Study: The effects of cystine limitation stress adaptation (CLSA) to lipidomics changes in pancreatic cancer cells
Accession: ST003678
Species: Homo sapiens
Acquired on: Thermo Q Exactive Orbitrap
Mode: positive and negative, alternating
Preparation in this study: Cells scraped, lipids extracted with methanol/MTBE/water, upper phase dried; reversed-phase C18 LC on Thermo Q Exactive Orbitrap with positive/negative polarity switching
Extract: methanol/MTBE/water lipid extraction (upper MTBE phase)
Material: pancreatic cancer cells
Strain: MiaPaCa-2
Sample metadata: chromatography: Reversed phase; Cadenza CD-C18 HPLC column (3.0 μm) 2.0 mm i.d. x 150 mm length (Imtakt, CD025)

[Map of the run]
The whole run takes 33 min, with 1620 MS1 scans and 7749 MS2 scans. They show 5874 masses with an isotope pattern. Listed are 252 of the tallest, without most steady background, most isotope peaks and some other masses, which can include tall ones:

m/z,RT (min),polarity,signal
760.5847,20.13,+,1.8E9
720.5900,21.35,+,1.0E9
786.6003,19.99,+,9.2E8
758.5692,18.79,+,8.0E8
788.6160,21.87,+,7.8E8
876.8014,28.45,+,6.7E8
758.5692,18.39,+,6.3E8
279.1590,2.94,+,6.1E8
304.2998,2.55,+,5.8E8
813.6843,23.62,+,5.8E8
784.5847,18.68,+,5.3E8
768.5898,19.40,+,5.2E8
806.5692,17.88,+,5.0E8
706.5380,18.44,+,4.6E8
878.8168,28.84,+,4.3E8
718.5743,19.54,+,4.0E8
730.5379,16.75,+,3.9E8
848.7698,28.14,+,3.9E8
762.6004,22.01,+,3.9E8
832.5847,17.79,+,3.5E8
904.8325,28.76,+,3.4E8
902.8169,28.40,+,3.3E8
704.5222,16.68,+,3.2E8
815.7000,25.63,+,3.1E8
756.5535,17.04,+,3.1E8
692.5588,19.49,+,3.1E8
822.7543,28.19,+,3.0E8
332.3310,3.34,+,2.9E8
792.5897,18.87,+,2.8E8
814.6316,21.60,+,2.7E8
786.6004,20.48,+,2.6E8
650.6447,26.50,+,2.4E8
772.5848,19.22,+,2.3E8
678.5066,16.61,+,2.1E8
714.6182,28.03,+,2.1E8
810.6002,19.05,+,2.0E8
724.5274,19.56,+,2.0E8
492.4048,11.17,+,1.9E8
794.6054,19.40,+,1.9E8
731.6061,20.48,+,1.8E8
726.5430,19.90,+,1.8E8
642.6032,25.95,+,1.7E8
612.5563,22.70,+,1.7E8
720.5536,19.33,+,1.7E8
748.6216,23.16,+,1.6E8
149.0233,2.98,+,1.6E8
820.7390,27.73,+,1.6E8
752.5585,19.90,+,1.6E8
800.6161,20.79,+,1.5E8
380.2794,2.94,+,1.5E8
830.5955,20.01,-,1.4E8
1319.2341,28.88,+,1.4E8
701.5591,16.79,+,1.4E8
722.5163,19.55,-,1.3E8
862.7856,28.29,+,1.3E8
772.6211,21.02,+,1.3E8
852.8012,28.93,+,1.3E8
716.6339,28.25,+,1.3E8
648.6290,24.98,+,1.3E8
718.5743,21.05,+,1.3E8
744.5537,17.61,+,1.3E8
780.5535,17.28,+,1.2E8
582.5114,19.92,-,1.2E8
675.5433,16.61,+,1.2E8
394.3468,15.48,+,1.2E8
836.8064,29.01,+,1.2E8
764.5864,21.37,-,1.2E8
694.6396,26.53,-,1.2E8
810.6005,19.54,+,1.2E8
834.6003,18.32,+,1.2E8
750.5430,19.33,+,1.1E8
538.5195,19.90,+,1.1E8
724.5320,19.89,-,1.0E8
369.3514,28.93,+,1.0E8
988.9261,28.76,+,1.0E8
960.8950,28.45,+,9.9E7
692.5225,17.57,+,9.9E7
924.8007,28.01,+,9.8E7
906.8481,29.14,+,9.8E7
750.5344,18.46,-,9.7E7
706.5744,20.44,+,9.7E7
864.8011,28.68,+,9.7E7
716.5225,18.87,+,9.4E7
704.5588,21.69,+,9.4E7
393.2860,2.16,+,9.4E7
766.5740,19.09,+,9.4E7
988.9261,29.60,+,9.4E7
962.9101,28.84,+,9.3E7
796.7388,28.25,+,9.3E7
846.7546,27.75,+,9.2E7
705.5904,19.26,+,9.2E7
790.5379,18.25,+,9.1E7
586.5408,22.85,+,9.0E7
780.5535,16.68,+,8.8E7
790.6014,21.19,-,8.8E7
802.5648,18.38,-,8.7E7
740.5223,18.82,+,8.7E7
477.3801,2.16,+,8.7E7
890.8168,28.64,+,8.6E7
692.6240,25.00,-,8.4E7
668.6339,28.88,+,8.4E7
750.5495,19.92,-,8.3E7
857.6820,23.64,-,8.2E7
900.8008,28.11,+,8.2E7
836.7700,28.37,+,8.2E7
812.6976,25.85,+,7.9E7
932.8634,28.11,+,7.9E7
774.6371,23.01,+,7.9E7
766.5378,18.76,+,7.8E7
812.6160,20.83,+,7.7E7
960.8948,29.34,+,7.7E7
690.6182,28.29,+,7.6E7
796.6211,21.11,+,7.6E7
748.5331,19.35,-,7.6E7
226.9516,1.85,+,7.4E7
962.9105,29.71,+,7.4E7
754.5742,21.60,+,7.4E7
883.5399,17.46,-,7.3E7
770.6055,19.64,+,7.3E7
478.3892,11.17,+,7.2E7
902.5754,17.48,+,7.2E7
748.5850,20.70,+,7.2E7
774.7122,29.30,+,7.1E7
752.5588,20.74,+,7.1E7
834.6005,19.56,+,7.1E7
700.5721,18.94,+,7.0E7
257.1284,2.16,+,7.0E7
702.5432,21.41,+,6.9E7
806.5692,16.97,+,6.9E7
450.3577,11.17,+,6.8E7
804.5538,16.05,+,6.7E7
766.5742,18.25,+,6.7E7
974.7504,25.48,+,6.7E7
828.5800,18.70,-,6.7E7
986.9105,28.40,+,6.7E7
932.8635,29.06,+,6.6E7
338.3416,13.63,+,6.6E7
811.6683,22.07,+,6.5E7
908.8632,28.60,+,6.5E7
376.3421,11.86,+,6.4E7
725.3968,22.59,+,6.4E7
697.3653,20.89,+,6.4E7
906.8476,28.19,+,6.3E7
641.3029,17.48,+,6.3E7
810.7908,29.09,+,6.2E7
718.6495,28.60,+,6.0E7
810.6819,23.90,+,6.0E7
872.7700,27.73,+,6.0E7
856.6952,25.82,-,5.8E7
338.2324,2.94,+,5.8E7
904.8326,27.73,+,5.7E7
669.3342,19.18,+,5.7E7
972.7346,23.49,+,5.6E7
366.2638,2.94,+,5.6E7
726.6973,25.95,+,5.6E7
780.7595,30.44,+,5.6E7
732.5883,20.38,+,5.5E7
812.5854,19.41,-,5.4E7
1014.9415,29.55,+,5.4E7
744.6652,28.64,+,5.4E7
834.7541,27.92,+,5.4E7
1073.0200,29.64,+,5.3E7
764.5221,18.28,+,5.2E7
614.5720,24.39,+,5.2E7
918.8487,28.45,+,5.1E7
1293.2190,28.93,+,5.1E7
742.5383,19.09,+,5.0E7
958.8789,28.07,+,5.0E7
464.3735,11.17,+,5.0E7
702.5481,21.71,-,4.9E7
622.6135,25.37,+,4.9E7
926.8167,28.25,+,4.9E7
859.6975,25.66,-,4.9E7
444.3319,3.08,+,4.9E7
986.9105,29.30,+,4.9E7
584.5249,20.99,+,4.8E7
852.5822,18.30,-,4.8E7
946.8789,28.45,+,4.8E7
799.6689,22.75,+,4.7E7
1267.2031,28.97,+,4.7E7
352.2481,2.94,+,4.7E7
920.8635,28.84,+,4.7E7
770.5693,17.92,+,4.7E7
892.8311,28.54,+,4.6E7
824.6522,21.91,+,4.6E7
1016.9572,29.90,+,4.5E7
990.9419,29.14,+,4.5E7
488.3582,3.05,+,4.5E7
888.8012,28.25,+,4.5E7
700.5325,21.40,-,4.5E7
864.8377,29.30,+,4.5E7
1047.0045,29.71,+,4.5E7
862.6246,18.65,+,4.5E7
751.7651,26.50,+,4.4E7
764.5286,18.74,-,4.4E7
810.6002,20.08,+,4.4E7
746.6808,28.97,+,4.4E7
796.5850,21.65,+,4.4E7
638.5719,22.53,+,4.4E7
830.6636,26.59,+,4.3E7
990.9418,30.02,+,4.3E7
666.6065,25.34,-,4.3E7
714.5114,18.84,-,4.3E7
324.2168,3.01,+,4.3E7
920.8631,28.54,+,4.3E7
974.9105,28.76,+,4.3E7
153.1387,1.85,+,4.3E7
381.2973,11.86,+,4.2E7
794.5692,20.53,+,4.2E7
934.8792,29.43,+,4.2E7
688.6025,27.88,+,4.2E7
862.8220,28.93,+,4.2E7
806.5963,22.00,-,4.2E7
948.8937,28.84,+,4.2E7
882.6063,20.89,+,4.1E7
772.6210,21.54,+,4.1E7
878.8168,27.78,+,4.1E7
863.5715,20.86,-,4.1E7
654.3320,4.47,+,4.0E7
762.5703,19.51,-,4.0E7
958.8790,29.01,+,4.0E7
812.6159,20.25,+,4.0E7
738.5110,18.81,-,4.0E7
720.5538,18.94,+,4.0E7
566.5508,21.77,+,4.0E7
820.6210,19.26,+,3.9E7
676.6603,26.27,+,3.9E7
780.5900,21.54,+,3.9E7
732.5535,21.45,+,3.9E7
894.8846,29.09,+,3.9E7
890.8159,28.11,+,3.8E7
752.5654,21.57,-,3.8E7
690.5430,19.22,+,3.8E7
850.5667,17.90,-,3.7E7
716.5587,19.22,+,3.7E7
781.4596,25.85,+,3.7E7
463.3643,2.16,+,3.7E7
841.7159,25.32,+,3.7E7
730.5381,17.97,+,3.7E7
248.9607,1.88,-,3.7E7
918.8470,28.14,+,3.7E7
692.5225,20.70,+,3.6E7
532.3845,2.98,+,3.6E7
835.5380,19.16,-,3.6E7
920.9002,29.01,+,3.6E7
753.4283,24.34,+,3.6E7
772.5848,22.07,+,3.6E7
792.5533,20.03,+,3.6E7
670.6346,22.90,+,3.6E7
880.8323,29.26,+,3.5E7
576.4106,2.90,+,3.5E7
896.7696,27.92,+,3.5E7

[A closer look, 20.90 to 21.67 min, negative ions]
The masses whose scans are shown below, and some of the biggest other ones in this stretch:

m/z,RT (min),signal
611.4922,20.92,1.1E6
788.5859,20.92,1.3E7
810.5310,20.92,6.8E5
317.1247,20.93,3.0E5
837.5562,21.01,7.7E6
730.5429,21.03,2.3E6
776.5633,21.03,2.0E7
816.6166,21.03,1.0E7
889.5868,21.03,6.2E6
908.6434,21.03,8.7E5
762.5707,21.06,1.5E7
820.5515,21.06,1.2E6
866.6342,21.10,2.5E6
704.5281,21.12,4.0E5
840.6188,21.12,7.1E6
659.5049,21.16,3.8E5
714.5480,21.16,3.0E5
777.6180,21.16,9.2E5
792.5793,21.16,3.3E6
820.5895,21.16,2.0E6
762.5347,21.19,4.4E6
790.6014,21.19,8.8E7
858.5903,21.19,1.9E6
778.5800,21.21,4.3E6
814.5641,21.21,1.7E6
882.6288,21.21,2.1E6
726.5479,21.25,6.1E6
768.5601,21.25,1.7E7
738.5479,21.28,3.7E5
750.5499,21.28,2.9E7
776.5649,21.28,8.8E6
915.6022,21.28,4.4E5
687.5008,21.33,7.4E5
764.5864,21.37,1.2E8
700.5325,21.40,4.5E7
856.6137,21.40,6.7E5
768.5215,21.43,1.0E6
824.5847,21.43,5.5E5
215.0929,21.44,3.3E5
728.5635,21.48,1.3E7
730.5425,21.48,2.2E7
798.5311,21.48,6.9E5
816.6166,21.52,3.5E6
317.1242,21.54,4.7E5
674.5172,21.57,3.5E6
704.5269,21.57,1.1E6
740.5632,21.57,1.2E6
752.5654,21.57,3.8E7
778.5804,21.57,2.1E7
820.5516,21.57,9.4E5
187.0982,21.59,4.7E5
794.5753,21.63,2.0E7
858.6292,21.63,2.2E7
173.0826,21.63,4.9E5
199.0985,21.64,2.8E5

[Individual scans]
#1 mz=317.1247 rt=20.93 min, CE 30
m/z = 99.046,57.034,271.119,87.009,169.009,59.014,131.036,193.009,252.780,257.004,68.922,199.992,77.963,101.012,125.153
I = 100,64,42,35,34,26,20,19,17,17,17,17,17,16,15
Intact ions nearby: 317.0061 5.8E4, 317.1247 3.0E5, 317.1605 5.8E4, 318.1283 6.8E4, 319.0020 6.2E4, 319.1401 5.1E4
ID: Ion formula probably C14H21O8-.

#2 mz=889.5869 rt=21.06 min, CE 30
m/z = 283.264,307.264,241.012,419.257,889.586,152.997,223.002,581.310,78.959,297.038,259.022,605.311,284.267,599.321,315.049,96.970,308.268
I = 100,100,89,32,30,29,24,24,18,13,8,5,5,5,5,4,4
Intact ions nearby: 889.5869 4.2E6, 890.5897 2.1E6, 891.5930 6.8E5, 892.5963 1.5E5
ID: Ion C47H86O13P-, likely [M-H]- of C47H87O13P; structure open. Estimated probability 1.00. Likely class: Glycerophospholipids.
Peak formulas, by exact mass: 889.586: C47H86O13P- (precursor); 605.311: C29H50O11P-; 599.321: C27H52O12P-; 581.310: C27H50O11P-; 419.257: C21H40O6P-; 315.049: C9H16O10P-; 307.264: C20H35O2-; 297.038: C9H14O9P-; 283.264: C18H35O2-; 259.022: C6H12O9P-; 241.012: C6H10O8P-; 223.002: C6H8O7P-; 152.997: C3H6O5P-; 96.970: H2O4P-; 78.959: O3P-

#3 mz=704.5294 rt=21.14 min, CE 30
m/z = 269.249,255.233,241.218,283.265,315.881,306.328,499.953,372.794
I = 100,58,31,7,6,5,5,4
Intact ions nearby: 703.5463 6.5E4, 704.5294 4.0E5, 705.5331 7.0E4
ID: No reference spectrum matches. Tentative formulas, best first: C38H74NO10-, score 0.40.

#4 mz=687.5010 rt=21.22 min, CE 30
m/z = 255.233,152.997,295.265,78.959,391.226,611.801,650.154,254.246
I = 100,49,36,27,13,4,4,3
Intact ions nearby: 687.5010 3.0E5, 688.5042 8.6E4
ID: The fragments point to phosphatidic acid: PA 16:0_19:1, C38H73O8P, [M-H]-.
Peak formulas, by exact mass: 391.226: C19H36O6P-; 295.265: C19H35O2-; 255.233: C16H31O2-; 152.997: C3H6O5P-; 78.959: O3P-

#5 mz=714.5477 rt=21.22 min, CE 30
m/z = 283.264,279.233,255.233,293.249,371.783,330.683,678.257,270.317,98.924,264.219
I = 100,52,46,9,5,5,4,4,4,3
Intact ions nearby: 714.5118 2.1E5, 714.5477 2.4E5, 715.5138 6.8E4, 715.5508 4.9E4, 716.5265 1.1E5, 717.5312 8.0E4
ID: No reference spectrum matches. Tentative formulas, best first: C47H72NO4-, score 0.79; C40H77NO7P-, score 0.15. Top candidate: [M-H]- of C47H73NO4. Assuming C47H72NO4-: fragments: 293.249 C19H33O2-, 283.264 C18H35O2-, 279.233 C18H31O2-, 255.233 C16H31O2-.

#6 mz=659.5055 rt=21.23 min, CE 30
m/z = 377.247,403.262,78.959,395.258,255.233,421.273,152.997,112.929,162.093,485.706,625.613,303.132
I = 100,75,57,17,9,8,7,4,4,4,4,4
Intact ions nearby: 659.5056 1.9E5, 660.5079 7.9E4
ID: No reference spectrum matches. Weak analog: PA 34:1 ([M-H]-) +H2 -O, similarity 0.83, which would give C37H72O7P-. No formula scored well.

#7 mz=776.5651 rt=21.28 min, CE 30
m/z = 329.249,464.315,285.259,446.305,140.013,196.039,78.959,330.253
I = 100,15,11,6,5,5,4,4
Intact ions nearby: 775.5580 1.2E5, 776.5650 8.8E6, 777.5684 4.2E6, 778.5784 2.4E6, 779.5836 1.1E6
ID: Ion C45H79NO7P-, likely [M-H]- of C45H80NO7P; structure open. Estimated probability 1.00.
Peak formulas, by exact mass: 464.315: C23H47NO6P-; 446.305: C23H45NO5P-; 329.249: C22H33O2-; 285.259: C21H33-; 196.039: C5H11NO5P-; 140.013: C2H7NO4P-; 78.959: O3P-

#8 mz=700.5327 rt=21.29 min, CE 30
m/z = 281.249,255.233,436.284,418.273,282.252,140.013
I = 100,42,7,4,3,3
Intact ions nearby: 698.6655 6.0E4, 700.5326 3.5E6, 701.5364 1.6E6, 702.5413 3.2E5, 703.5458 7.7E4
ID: Ion C39H75NO7P-, likely [M-H]- of C39H76NO7P; structure open. Estimated probability 0.99.
Peak formulas, by exact mass: 436.284: C21H43NO6P-; 418.273: C21H41NO5P-; 281.249: C18H33O2-; 255.233: C16H31O2-

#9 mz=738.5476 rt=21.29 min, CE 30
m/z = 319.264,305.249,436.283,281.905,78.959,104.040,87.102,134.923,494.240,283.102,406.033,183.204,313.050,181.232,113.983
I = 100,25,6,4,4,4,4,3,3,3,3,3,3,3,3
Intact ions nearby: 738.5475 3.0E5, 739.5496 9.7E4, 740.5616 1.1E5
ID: Ion C42H77NO7P-, likely [M-H]- of C42H78NO7P; structure open. Estimated probability 0.97. Likely class: Glycerophospholipids.
Peak formulas, by exact mass: 436.283: C21H43NO6P-; 319.264: C21H35O2-; 305.249: C20H33O2-

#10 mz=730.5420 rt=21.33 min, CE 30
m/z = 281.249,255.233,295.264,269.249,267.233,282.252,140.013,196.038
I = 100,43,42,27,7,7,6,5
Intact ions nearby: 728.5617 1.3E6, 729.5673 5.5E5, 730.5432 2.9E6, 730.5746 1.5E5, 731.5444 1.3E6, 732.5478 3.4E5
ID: phosphatidylethanolamine; PE 35:1; C40H78NO8P; [M-H]-. Sum composition; the individual chains are not resolved.
Peak formulas, by exact mass: 295.264: C19H35O2-; 281.249: C18H33O2-; 269.249: C17H33O2-; 267.233: C17H31O2-; 255.233: C16H31O2-; 196.038: C5H11NO5P-; 140.013: C2H7NO4P-

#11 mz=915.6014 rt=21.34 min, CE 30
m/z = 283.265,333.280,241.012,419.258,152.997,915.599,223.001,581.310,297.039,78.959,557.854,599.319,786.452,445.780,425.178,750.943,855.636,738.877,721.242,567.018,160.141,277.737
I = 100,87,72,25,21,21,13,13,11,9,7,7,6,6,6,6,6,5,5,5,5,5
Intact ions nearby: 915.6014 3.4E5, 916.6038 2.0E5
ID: Lipid: PI 18:0_22:3 (C49H89O13P, [M-H]-). Double-bond positions are not determined.
Peak formulas, by exact mass: 915.599: C49H88O13P- (precursor); 599.319: C27H52O12P-; 581.310: C27H50O11P-; 425.178: C14H34O12P-; 333.280: C22H37O2-; 297.039: C9H14O9P-; 283.265: C18H35O2-; 241.012: C6H10O8P-; 223.001: C6H8O7P-; 152.997: C3H6O5P-; 78.959: O3P-

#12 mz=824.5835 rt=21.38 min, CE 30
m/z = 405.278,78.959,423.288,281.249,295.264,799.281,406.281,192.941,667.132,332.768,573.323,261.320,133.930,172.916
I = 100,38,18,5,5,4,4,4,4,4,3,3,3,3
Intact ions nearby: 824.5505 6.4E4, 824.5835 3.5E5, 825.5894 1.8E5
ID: Ion formula C46H83NO9P-; adduct and structure open. Estimated probability 0.99.
Peak formulas, by exact mass: 423.288: C21H44O6P-; 405.278: C21H42O5P-; 295.264: C19H35O2-; 281.249: C18H33O2-; 78.959: O3P-

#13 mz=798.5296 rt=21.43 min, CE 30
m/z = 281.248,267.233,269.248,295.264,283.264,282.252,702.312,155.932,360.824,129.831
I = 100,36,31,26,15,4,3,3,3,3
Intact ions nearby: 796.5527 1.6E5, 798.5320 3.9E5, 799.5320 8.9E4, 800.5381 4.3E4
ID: Elutes with scan 10, and together they fit one molecule, C40H78NO8P, as [M-H]- there and [M-H+HCOONa]- here. Lipid PE 35:1 (C40H78NO8P, [M-H+HCOONa]-); chains and positions are not fixed. Another ion of the same compound would help confirm this. Estimated probability 0.92.
Peak formulas, by exact mass: 295.264: C19H35O2-; 283.264: C18H35O2-; 281.248: C18H33O2-; 269.248: C17H33O2-; 267.233: C17H31O2-

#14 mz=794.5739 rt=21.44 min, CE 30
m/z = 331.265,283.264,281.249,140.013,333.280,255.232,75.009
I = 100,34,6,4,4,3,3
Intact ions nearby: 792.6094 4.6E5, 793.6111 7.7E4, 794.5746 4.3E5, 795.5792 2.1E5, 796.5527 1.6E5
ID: [M-H]- of PE 18:0_22:4, C45H82NO8P (rule-based lipid annotation). Double-bond positions are not determined.
Peak formulas, by exact mass: 331.265: C22H35O2-; 283.264: C18H35O2-; 281.249: C18H33O2-

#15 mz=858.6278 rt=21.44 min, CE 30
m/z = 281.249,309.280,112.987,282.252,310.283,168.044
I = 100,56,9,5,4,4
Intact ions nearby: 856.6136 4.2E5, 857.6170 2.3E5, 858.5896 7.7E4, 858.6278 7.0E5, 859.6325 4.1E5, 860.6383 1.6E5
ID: Ion C47H89NO10P-, likely [M+HCOO]- of C46H88NO8P; structure open. Estimated probability 0.95.
Peak formulas, by exact mass: 309.280: C20H37O2-; 281.249: C18H33O2-

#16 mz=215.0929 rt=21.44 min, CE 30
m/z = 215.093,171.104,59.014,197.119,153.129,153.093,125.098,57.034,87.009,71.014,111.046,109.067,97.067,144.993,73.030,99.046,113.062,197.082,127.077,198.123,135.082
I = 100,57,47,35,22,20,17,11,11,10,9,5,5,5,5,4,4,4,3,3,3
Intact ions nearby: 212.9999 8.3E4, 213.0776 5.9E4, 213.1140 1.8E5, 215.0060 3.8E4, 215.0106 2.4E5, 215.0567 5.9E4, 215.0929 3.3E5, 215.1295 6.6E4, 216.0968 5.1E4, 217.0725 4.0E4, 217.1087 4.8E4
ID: Ion formula probably C10H15O5-. Estimated probability 0.84. The spectrum may be mixed.
Peak formulas, by exact mass: 215.093: C10H15O5- (precursor); 197.082: C10H13O4- loss of H2O; 171.104: C9H15O3- loss of CO2; 153.093: C9H13O2- loss of CH2O3; 135.082: C9H11O- loss of CH4O4; 127.077: C7H11O2- loss of C3H4O3; 125.098: C8H13O- loss of C2H2O4; 111.046: C6H7O2-; 109.067: C7H9O-; 99.046: C5H7O2-; 87.009: C3H3O3-; 73.030: C3H5O2-; 71.014: C3H3O2-; 59.014: C2H3O2-; 57.034: C3H5O-

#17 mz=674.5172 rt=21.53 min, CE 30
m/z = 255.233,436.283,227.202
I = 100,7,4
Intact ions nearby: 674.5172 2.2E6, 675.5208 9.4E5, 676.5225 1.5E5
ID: Ion C37H73NO7P-, likely [M-H]- of C37H74NO7P; structure open. Estimated probability 0.95.
Peak formulas, by exact mass: 436.283: C21H43NO6P-; 255.233: C16H31O2-; 227.202: C14H27O2-

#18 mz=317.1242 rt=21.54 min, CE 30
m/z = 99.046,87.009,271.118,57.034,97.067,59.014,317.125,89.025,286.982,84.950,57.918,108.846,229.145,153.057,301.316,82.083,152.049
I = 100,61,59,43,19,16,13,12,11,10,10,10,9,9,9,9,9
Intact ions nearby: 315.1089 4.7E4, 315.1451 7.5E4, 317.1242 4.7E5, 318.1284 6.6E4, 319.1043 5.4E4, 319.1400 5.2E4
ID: Ion formula C14H21O8-; adduct and structure open. Estimated probability 0.94.
Peak formulas, by exact mass: 317.125: C14H21O8- (precursor); 271.118: C13H19O6- loss of CH2O2; 229.145: C12H21O4- loss of C2O4; 153.057: C8H9O3-; 99.046: C5H7O2-; 97.067: C6H9O-; 89.025: C3H5O3-; 87.009: C3H3O3-; 59.014: C2H3O2-; 57.034: C3H5O-

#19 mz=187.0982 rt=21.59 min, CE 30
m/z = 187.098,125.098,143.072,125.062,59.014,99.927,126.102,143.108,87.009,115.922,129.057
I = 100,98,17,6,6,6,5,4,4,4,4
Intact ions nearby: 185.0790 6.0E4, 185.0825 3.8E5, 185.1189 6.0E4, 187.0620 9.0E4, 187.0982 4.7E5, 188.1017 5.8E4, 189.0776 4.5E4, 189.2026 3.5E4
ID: Ion formula probably C9H15O4-. This spectrum alone may not be enough to confirm it. Estimated probability 0.70.
Peak formulas, by exact mass: 187.098: C9H15O4- (precursor); 143.108: C8H15O2- loss of CO2; 143.072: C7H11O3- loss of C2H4O; 125.098: C8H13O- loss of CH2O3; 125.062: C7H9O2- loss of C2H6O2; 87.009: C3H3O3-; 59.014: C2H3O2-

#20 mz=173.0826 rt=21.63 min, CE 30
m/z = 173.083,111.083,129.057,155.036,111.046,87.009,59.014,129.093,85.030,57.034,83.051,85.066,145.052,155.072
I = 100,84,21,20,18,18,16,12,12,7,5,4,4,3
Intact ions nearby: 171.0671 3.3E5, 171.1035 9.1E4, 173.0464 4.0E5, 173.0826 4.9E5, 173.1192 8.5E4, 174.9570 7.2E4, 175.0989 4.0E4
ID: Ion formula C8H13O4-; adduct and structure open. Estimated probability 0.90.
Peak formulas, by exact mass: 173.083: C8H13O4- (precursor); 155.072: C8H11O3- loss of H2O; 145.052: C6H9O4- loss of C2H4; 129.093: C7H13O2- loss of CO2; 129.057: C6H9O3- loss of C2H4O; 111.083: C7H11O- loss of CH2O3; 111.046: C6H7O2- loss of C2H6O2; 87.009: C3H3O3- loss of C5H10O; 85.066: C5H9O- loss of C3H4O3; 85.030: C4H5O2- loss of C4H8O2; 83.051: C5H7O- loss of C3H6O3; 59.014: C2H3O2-; 57.034: C3H5O-

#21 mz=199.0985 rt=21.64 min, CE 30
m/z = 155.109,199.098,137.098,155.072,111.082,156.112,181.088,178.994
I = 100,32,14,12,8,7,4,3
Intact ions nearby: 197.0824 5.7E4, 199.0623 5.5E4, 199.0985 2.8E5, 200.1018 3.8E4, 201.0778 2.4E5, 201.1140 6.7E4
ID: Ion formula probably C10H15O4-. This spectrum alone may not be enough to confirm it. Estimated probability 0.64.
Possible structures for C10H16O4 [M-H]- (probability): 2-hydroxy-6-oxo-3-prop-1-en-2-ylheptanoic acid, C=C(C)C(CCC(C)=O)C(O)C(=O)O 10%; something else 90%
Peak formulas, by exact mass: 199.098: C10H15O4- (precursor); 155.109: C9H15O2- loss of CO2; 155.072: C8H11O3- loss of C2H4O; 137.098: C9H13O- loss of CH2O3; 111.082: C7H11O- loss of C3H4O3

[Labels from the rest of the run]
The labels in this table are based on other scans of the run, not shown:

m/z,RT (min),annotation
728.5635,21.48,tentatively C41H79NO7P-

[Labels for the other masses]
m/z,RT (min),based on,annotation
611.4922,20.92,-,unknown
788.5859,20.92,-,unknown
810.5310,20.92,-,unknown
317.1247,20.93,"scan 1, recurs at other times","tentatively C14H21O8- (perhaps background, or a peak's tail)"
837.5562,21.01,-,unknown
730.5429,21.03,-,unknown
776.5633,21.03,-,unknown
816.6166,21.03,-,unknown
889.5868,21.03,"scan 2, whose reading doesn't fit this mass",unknown
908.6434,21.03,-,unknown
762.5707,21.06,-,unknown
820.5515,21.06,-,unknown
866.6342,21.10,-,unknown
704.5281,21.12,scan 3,unknown
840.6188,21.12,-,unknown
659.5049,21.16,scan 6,unknown
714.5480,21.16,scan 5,unknown
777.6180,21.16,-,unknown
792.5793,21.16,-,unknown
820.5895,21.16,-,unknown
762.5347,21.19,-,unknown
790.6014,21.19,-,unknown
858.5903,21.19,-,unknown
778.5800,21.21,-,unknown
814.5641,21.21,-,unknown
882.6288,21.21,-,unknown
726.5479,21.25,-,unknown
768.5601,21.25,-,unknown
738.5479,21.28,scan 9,probably C42H78NO7P [M-H]-
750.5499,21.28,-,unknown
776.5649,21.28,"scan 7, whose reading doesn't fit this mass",unknown
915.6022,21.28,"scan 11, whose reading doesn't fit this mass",unknown
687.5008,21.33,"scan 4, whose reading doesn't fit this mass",unknown
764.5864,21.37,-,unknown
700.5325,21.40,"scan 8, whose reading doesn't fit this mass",unknown
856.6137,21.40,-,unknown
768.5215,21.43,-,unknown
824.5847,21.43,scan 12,C46H83NO9P-
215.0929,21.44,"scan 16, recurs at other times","tentatively C10H15O5- (the spectrum may be mixed) (perhaps background, or a peak's tail)"
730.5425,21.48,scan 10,"PE 35:1, C40H78NO8P [M-H]-"
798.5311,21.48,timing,probably [M-H+HCOONa]- of the molecule that gives 730.5425 (PE 35:1)
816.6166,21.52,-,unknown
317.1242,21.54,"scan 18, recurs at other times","C14H21O8- (perhaps background, or a peak's tail)"
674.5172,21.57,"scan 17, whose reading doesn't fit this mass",unknown
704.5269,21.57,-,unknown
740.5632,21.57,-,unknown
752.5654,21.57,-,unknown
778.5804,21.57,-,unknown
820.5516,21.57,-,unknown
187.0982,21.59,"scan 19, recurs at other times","tentatively C9H15O4- (perhaps background, or a peak's tail)"
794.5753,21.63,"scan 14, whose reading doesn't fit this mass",unknown
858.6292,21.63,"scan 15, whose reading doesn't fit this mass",unknown
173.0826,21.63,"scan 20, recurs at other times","C8H13O4- (perhaps background, or a peak's tail)"
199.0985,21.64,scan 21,tentatively C10H15O4-

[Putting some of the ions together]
- At 21.48 min, 2 masses probably come from one molecule, PE 35:1 (C40H78NO8P): 730.5425 [M-H]- and 798.5311 [M-H+HCOONa]-.